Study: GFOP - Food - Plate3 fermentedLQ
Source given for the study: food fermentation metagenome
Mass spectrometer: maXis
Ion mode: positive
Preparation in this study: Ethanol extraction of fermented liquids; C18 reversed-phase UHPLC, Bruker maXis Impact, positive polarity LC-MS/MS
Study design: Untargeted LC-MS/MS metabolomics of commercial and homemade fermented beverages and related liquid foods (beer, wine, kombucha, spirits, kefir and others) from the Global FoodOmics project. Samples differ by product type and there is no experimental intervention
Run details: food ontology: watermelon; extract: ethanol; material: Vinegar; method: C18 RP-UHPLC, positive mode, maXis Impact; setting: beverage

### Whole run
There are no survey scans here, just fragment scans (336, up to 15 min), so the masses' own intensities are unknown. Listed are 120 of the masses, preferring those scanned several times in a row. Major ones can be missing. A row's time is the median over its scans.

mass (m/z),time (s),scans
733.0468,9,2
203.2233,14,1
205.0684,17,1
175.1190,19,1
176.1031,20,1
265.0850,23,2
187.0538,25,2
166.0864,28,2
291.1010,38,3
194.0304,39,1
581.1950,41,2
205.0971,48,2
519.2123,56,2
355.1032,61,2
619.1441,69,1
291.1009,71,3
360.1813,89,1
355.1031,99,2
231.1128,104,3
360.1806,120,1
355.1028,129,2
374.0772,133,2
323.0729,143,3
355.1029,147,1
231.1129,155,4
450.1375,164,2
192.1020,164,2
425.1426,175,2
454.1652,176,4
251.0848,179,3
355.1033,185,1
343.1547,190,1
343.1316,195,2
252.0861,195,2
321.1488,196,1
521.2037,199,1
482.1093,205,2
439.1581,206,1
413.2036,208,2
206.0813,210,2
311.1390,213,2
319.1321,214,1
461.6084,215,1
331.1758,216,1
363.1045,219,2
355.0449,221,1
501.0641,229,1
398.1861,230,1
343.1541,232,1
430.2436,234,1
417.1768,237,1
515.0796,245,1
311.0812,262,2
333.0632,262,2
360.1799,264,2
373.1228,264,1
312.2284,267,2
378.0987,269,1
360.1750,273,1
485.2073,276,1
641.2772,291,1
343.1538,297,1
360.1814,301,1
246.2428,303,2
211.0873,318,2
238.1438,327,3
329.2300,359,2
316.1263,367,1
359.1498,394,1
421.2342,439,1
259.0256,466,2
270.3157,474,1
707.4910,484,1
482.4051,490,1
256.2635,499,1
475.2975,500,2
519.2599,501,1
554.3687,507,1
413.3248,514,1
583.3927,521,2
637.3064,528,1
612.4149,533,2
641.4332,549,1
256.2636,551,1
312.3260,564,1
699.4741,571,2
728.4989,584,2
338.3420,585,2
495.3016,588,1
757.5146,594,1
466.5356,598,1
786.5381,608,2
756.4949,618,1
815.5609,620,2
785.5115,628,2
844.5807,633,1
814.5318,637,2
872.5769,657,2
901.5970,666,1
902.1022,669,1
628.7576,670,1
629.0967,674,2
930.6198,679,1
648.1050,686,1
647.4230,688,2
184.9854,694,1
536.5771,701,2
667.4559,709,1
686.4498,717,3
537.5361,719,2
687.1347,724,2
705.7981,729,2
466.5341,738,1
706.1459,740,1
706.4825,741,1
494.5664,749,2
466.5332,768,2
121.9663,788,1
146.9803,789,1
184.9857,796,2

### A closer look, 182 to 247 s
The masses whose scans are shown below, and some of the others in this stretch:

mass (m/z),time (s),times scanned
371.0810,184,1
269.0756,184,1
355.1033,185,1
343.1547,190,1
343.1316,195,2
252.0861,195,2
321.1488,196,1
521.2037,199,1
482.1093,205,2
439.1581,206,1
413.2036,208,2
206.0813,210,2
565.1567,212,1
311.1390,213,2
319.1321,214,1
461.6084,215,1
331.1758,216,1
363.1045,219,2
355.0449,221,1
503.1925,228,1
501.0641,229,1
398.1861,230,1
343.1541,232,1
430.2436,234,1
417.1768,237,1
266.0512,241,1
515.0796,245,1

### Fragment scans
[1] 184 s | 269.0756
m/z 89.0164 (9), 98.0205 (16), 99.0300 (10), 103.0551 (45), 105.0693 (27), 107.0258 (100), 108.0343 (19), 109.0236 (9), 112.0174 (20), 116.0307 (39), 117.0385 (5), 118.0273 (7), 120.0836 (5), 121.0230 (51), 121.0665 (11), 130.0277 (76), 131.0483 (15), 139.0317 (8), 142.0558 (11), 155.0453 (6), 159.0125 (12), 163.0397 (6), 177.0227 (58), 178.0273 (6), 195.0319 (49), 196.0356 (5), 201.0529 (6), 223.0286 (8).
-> Low-mass fragments fit 155.0453 C6H7N2O3+.

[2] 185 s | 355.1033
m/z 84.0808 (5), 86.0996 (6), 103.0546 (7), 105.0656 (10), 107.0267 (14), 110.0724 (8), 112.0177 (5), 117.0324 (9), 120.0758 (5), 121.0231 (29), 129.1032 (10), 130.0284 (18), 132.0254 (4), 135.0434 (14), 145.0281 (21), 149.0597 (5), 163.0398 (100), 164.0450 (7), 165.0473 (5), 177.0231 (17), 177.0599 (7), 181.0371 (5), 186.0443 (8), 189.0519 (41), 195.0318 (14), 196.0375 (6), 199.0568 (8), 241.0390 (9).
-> Low-mass fragments fit 105.0656 C3H9N2O2+, 103.0546 C8H7+.

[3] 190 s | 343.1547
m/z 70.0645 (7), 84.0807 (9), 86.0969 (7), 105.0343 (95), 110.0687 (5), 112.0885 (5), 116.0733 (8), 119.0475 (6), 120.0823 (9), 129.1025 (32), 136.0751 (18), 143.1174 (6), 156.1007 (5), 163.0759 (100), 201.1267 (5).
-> Low-mass fragments fit 129.1025 C6H13N2O+, 86.0969 C5H12N+, 84.0807 C5H10N+, 70.0645 C4H8N+.

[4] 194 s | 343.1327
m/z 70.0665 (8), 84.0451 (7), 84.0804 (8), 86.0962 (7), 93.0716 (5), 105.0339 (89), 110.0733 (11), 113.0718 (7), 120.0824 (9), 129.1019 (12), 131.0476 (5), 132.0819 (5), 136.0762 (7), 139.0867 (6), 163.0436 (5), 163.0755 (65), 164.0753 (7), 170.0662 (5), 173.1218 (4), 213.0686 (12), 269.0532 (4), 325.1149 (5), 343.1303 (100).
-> Low-mass fragments fit 139.0867 C7H11N2O+, 136.0762 C8H10NO+, 113.0718 C5H9N2O+, 86.0962 C5H12N+, 84.0804 C5H10N+, 84.0451 C4H6NO+.

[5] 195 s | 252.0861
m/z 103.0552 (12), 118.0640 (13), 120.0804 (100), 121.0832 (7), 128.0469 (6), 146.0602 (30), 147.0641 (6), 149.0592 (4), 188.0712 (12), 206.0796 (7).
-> [M+H]+ of C12H13NO5; best candidate, uncertain: n-carboxyacetyl-d-phenylalanine, O=C(O)CC(=O)NC(Cc1ccccc1)C(=O)O. (p = 0.52).
Peaks: m/z 103.0552 C8H7+ | m/z 120.0804 C8H10N+ | m/z 146.0602 C9H8NO+ | m/z 188.0712 C11H10NO2+ (loss of CH2O2 + H2O)
Candidates for C12H13NO5 [M+H]+, with the chance of each: n-carboxyacetyl-d-phenylalanine, O=C(O)CC(=O)NC(Cc1ccccc1)C(=O)O: 0.52 | none of these: 0.48

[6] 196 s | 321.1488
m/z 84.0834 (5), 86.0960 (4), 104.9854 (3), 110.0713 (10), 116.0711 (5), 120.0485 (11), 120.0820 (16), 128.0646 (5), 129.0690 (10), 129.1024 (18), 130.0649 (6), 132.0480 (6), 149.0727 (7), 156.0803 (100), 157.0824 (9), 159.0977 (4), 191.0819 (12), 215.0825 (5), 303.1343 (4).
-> Low-mass fragments fit 156.0803 C11H10N+, 130.0649 C9H8N+, 129.1024 C6H13N2O+, 116.0711 C5H10NO2+, 110.0713 C5H8N3+.

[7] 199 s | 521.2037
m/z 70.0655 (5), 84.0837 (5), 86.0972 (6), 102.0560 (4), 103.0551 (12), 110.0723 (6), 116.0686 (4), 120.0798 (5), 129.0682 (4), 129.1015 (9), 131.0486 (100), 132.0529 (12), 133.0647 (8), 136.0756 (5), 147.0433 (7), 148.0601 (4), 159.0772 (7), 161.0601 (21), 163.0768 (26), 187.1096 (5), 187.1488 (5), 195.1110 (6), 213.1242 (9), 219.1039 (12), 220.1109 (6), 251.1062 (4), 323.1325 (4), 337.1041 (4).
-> Best ion formula, uncertain: C26H33O11+. (p = 0.86).
Peaks: m/z 103.0551 C8H7+ | m/z 131.0486 C9H7O+ | m/z 133.0647 C9H9O+ | m/z 147.0433 C9H7O2+ | m/z 161.0601 C10H9O2+ | m/z 187.1488 C14H19+ | m/z 251.1062 C17H15O2+

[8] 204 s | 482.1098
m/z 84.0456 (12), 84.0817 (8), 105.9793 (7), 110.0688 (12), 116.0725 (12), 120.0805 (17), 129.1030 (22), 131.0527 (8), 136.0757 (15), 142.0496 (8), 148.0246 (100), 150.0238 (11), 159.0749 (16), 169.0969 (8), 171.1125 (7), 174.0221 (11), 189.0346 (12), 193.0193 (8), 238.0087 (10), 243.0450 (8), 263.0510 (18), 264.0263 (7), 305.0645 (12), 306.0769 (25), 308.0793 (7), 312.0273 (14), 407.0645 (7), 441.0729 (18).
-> Neutral losses: C6H8O6 to 306.0769. Low-mass fragments fit 142.0496 C6H8NO3+, 136.0757 C8H10NO+, 129.1030 C6H13N2O+, 120.0805 C8H10N+.

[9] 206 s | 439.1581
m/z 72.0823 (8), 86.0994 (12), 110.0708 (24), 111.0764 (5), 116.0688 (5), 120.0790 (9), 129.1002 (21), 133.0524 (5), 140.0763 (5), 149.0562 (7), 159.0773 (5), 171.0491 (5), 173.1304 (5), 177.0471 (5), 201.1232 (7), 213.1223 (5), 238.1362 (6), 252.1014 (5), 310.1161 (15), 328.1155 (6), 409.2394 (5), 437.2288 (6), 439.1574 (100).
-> Neutral losses: C5H7NO3 to 310.1161. Low-mass fragments fit 110.0708 C5H8N3+.

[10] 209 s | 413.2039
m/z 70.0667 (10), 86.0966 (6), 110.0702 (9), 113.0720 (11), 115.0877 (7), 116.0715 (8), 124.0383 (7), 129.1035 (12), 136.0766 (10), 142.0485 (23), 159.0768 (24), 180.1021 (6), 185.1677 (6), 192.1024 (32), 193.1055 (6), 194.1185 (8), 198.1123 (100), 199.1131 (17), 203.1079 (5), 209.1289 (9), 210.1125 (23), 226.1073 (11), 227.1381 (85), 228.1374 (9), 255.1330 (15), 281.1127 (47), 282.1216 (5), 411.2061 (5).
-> Low-mass fragments fit 159.0768 C6H11N2O3+, 136.0766 C8H10NO+, 116.0715 C5H10NO2+, 86.0966 C5H12N+.

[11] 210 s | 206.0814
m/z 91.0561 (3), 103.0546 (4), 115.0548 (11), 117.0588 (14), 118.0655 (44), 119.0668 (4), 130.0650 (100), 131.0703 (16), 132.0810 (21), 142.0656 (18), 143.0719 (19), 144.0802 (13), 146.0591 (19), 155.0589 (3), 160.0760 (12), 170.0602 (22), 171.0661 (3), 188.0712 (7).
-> [M+H]+, C11H11NO3, O=C(O)C(O)Cc1c[nH]c2ccccc12, Indolelactic acid [level 2].
Peaks: m/z 103.0546 C8H7+ | m/z 115.0548 C9H7+ (loss of C2H5NO3) | m/z 118.0655 C8H8N+ (piece *c1c[nH]c2ccccc12) | m/z 130.0650 C9H8N+ indolylmethyl (quinolinium) | m/z 132.0810 C9H10N+ (piece *Cc1c[nH]c2ccccc12) | m/z 142.0656 C10H8N+ (loss of CH2O2 + H2O) | m/z 144.0802 C10H10N+ (loss of CH2O3) | m/z 160.0760 C10H10NO+ (loss of CH2O2) | m/z 170.0602 C11H8NO+ (loss of 2 H2O) | m/z 188.0712 C11H10NO2+ (loss of H2O)

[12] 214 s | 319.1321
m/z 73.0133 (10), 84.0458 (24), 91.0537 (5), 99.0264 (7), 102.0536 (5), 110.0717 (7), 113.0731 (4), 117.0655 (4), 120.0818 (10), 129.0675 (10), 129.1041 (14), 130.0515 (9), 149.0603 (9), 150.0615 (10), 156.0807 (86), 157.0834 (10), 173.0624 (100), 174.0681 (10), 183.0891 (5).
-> Low-mass fragments fit 156.0807 C11H10N+, 91.0537 C7H7+.

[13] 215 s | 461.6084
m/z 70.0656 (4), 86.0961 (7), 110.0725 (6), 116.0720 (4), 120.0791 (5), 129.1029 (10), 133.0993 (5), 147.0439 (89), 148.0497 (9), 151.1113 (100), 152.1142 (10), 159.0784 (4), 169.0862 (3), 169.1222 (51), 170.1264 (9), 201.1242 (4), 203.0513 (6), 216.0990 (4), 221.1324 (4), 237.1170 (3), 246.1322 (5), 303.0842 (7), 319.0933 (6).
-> Low-mass fragments fit 129.1029 C6H13N2O+, 86.0961 C5H12N+.

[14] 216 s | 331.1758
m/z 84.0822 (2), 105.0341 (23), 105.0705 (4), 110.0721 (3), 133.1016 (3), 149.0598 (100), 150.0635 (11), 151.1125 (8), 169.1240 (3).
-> Best ion formula, uncertain: C16H27O7+. This ion alone may not settle the call. (p = 0.64).
Peaks: m/z 105.0341 C7H5O+ | m/z 149.0598 C9H9O2+ | m/z 151.1125 C10H15O+

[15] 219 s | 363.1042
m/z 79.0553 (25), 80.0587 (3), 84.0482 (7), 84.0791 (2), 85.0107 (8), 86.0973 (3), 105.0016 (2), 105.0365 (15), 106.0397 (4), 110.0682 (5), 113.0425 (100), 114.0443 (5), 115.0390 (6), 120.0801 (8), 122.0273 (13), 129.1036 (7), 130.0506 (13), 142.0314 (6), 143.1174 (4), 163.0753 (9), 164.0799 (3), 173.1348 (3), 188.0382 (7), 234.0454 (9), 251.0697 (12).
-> C14H23N2O5S2+; most likely C14H22N2O5S2 as [M+H]+. No structure assigned. (p = 0.79).
Peaks: m/z 79.0553 C6H7+ | m/z 85.0107 C4H5S+ | m/z 105.0365 C4H9OS+ | m/z 113.0425 C6H9S+ | m/z 115.0390 C5H7O3+ | m/z 120.0801 C8H10N+ | m/z 122.0273 C3H8NO2S+ | m/z 130.0506 C5H8NO3+ | m/z 142.0314 C6H8NOS+ | m/z 163.0753 C10H11O2+ | m/z 188.0382 C7H10NO3S+ | m/z 251.0697 C8H15N2O5S+
Candidates for C14H22N2O5S2 [M+H]+, with the chance of each: O=C(CCC(NCC=CC=CCS)C(=O)O)NC(CS)C(=O)O (in silico): 0.20 | none of these: 0.80

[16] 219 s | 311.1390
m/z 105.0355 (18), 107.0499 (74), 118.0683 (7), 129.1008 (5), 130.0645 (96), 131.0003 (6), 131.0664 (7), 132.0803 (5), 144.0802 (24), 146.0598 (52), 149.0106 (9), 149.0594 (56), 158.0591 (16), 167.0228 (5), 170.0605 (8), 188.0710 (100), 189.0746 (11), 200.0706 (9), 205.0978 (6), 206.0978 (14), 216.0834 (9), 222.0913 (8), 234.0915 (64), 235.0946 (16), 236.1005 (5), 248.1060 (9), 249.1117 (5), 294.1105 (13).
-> Tentatively O=C(O)C(Cc1c[nH]c2ccccc12)NCc1ccc(O)cc1 or a related isomer (C18H18N2O3, [M+H]+). (p = 0.51).
Peaks: m/z 107.0499 C7H7O+ | m/z 130.0645 C9H8N+ | m/z 132.0803 C9H10N+ | m/z 144.0802 C10H10N+ | m/z 146.0598 C9H8NO+ | m/z 149.0594 C9H9O2+ | m/z 170.0605 C11H8NO+ | m/z 188.0710 C11H10NO2+ | m/z 200.0706 C12H10NO2+ | m/z 205.0978 C11H13N2O2+ | m/z 222.0913 C15H12NO+ (loss of C3H7NO2) | m/z 234.0915 C16H12NO+ (loss of C2H7NO2)
Candidates for C18H18N2O3 [M+H]+, with the chance of each: O=C(O)C(Cc1c[nH]c2ccccc12)NCc1ccc(O)cc1: 0.28 | O=C(O)C(Cc1c[nH]c2ccccc12)NCc1ccccc1O: 0.04 | none of these: 0.68

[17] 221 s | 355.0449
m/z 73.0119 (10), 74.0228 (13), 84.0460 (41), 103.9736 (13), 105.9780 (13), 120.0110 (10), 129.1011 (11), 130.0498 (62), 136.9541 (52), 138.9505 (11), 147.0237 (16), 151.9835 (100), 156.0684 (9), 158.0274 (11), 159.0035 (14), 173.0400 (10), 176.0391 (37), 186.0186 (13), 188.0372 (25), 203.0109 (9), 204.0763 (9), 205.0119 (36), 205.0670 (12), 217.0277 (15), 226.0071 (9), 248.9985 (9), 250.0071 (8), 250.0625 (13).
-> Low-mass fragments fit 130.0498 C5H8NO3+.

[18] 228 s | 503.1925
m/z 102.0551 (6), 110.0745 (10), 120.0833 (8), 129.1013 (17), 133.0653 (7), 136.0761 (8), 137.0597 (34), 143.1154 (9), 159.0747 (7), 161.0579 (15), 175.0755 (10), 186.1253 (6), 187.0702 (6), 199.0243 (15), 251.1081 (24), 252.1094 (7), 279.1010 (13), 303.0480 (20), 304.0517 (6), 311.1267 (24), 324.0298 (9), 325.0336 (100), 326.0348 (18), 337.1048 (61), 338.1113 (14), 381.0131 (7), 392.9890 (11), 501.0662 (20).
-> Low-mass fragments fit 136.0761 C8H10NO+, 102.0551 C4H8NO2+.

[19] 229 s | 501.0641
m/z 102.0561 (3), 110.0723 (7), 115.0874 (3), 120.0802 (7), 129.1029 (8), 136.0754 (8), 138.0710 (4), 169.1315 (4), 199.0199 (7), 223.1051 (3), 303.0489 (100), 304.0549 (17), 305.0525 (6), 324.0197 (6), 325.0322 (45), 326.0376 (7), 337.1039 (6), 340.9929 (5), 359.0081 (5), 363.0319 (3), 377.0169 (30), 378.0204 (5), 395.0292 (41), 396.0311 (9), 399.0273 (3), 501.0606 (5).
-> Tentatively Quercetin-3-O-glucuronide, O=C(O)C1OC(Oc2c(-c3ccc(O)c(O)c3)oc3cc(O)cc(O)c3c2=O)C(O)C(O)C1O or a related isomer (C21H18O13, [M+Na]+). (p = 0.62).
Peaks: m/z 325.0322 C15H10NaO7+ | m/z 501.0606 precursor
Candidates for C21H18O13 [M+Na]+, with the chance of each: Quercetin-3-O-glucuronide, O=C(O)C1OC(Oc2c(-c3ccc(O)c(O)c3)oc3cc(O)cc(O)c3c2=O)C(O)C(O)C1O: 0.29 | Hypolaetin 8-glucuronide, O=C(O)C1OC(Oc2c(O)cc(O)c3c(=O)cc(-c4ccc(O)c(O)c4)oc23)C(O)C(O)C1O: 0.07 | O=C(O)C1OC(Oc2cc3oc(-c4ccc(O)c(O)c4)cc(=O)c3c(O)c2O)C(O)C(O)C1O: 0.05 | none of these: 0.59

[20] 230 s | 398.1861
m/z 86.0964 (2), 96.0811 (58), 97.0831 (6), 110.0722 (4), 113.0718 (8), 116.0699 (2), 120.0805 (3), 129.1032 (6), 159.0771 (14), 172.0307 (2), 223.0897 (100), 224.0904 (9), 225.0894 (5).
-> Low-mass fragments fit 113.0718 C5H9N2O+, 96.0811 C6H10N+. Tentative formulas, best first: C17H28N5O4S+, score 0.12.

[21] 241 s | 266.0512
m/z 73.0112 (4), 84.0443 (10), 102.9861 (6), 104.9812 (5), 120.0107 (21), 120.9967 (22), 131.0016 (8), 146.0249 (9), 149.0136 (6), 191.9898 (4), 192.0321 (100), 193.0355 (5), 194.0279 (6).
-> C9H16NO4S2+; most likely C9H15NO4S2 as [M+H]+. No structure assigned. (p = 0.79). Class: Carboxylic acids and derivatives.
Peaks: m/z 73.0112 C3H5S+ | m/z 84.0443 C4H6NO+ | m/z 120.0107 C3H6NO2S+ | m/z 192.0321 C6H10NO4S+ (loss of C3H6S) | m/z 194.0279 C9H8NO2S+
Candidates for C9H15NO4S2 [M+H]+, with the chance of each: C=CCSSCC(NC(=O)C(C)O)C(=O)O (in silico): 0.18 | none of these: 0.82

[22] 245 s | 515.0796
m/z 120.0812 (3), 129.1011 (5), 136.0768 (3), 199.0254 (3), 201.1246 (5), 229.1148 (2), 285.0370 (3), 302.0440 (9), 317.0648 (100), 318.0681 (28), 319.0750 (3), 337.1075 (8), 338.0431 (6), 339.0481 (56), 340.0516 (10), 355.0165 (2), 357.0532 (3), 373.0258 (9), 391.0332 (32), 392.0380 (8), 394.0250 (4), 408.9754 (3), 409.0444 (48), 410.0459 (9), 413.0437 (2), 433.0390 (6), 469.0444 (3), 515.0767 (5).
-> C22H20NaO13+; most likely C22H20O13 as [M+Na]+. No structure assigned. (p = 0.94).
Peaks: m/z 339.0481 C16H12NaO7+ | m/z 515.0767 precursor

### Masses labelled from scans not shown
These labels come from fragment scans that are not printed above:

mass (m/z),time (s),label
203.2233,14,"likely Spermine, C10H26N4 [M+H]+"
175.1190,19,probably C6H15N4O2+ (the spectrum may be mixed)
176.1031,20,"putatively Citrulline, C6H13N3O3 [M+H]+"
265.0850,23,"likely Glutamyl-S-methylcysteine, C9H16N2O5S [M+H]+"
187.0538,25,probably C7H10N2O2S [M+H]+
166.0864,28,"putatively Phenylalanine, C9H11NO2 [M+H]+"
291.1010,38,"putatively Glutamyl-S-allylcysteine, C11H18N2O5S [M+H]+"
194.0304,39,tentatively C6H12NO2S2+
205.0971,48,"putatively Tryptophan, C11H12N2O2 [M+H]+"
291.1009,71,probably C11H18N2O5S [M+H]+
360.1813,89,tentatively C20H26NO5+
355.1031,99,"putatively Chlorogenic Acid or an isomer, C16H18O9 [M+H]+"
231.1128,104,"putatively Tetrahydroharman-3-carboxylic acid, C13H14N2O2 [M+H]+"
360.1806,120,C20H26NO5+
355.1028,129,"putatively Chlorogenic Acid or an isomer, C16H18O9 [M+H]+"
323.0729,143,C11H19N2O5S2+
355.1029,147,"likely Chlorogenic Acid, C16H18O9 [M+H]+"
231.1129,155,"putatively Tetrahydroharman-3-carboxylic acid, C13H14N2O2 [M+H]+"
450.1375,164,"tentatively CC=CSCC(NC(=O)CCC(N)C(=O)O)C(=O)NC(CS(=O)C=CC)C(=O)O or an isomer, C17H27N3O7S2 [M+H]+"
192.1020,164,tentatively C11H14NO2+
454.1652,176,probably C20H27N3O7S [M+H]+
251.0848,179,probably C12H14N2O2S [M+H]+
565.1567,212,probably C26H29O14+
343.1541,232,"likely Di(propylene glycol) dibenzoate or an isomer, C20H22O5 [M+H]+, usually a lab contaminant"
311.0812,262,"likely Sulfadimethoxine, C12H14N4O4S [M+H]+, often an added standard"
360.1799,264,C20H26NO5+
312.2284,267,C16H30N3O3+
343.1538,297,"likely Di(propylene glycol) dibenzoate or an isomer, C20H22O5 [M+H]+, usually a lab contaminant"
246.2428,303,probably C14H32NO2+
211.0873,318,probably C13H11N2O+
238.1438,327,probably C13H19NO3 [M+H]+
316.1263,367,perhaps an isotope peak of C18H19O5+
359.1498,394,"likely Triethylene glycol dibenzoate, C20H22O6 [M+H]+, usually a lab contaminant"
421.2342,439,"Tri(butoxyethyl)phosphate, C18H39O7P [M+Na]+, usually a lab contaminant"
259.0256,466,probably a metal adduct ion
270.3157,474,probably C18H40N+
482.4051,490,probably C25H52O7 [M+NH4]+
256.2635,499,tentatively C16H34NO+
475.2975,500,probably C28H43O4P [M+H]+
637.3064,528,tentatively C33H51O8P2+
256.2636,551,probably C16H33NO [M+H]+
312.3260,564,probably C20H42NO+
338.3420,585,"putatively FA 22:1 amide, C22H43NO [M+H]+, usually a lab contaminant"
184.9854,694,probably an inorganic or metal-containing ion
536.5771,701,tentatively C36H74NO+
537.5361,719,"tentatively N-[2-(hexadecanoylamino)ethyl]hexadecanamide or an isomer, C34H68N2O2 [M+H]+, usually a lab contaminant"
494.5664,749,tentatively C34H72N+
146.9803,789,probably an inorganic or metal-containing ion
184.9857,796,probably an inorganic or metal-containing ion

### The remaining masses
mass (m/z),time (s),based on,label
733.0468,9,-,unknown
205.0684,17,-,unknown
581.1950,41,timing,probably [2M+H]+ of the molecule that gives 291.1010 (putatively Glutamyl-S-allylcysteine)
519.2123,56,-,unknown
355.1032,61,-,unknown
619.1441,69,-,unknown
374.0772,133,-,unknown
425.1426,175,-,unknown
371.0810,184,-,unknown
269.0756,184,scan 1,unknown
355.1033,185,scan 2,unknown
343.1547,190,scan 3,unknown
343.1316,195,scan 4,unknown
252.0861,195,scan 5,"tentatively n-carboxyacetyl-d-phenylalanine, C12H13NO5 [M+H]+"
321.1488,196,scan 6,unknown
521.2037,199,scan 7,tentatively C26H33O11+
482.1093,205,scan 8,unknown
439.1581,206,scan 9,unknown
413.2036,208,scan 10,unknown
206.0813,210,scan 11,"putatively Indolelactic acid, C11H11NO3 [M+H]+"
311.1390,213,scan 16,"tentatively O=C(O)C(Cc1c[nH]c2ccccc12)NCc1ccc(O)cc1 or an isomer, C18H18N2O3 [M+H]+"
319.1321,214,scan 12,unknown
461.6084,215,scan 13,unknown
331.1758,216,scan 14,tentatively C16H27O7+
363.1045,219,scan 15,probably C14H22N2O5S2 [M+H]+
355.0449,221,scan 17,unknown
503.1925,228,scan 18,unknown
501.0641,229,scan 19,"tentatively Quercetin-3-O-glucuronide or an isomer, C21H18O13 [M+Na]+"
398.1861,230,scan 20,unknown
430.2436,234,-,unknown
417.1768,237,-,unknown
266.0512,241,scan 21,probably C9H15NO4S2 [M+H]+
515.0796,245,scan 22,probably C22H20O13 [M+Na]+
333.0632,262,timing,"probably [M+Na]+ of the molecule that gives 311.0812 (likely Sulfadimethoxine), often an added standard"
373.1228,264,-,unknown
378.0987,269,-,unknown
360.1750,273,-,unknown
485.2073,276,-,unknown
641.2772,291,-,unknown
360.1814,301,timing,"probably [M+NH4]+ of the molecule that gives 343.1538 (likely Di(propylene glycol) dibenzoate or an isomer), usually a lab contaminant"
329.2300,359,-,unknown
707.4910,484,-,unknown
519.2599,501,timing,probably [M+2Na-H]+ of the molecule that gives 475.2975 (C28H43O4P)
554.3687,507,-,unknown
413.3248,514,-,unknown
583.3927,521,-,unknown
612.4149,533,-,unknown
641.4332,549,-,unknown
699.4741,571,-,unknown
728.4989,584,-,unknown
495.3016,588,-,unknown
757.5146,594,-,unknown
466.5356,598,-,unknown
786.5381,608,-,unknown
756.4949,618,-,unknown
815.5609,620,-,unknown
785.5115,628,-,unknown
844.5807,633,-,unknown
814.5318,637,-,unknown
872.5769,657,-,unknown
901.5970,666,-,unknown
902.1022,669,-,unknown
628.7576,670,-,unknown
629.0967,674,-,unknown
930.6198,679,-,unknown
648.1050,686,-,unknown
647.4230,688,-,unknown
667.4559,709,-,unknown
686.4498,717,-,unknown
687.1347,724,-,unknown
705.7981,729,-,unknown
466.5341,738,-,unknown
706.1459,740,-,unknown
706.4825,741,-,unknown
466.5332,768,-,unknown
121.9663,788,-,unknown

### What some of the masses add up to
- At 38 s, 2 masses probably come from one molecule, putatively Glutamyl-S-allylcysteine (C11H18N2O5S): 291.1010 [M+H]+ and 581.1950 [2M+H]+.
- At 262 s, 2 masses probably come from one molecule, likely Sulfadimethoxine (C12H14N4O4S), often an added standard: 311.0812 [M+H]+ and 333.0632 [M+Na]+.
- At 297 s, 2 masses probably come from one molecule, likely Di(propylene glycol) dibenzoate or an isomer (C20H22O5), usually a lab contaminant: 343.1538 [M+H]+ and 360.1814 [M+NH4]+.
- At 500 s, 2 masses probably come from one molecule, C28H43O4P: 475.2975 [M+H]+ and 519.2599 [M+2Na-H]+.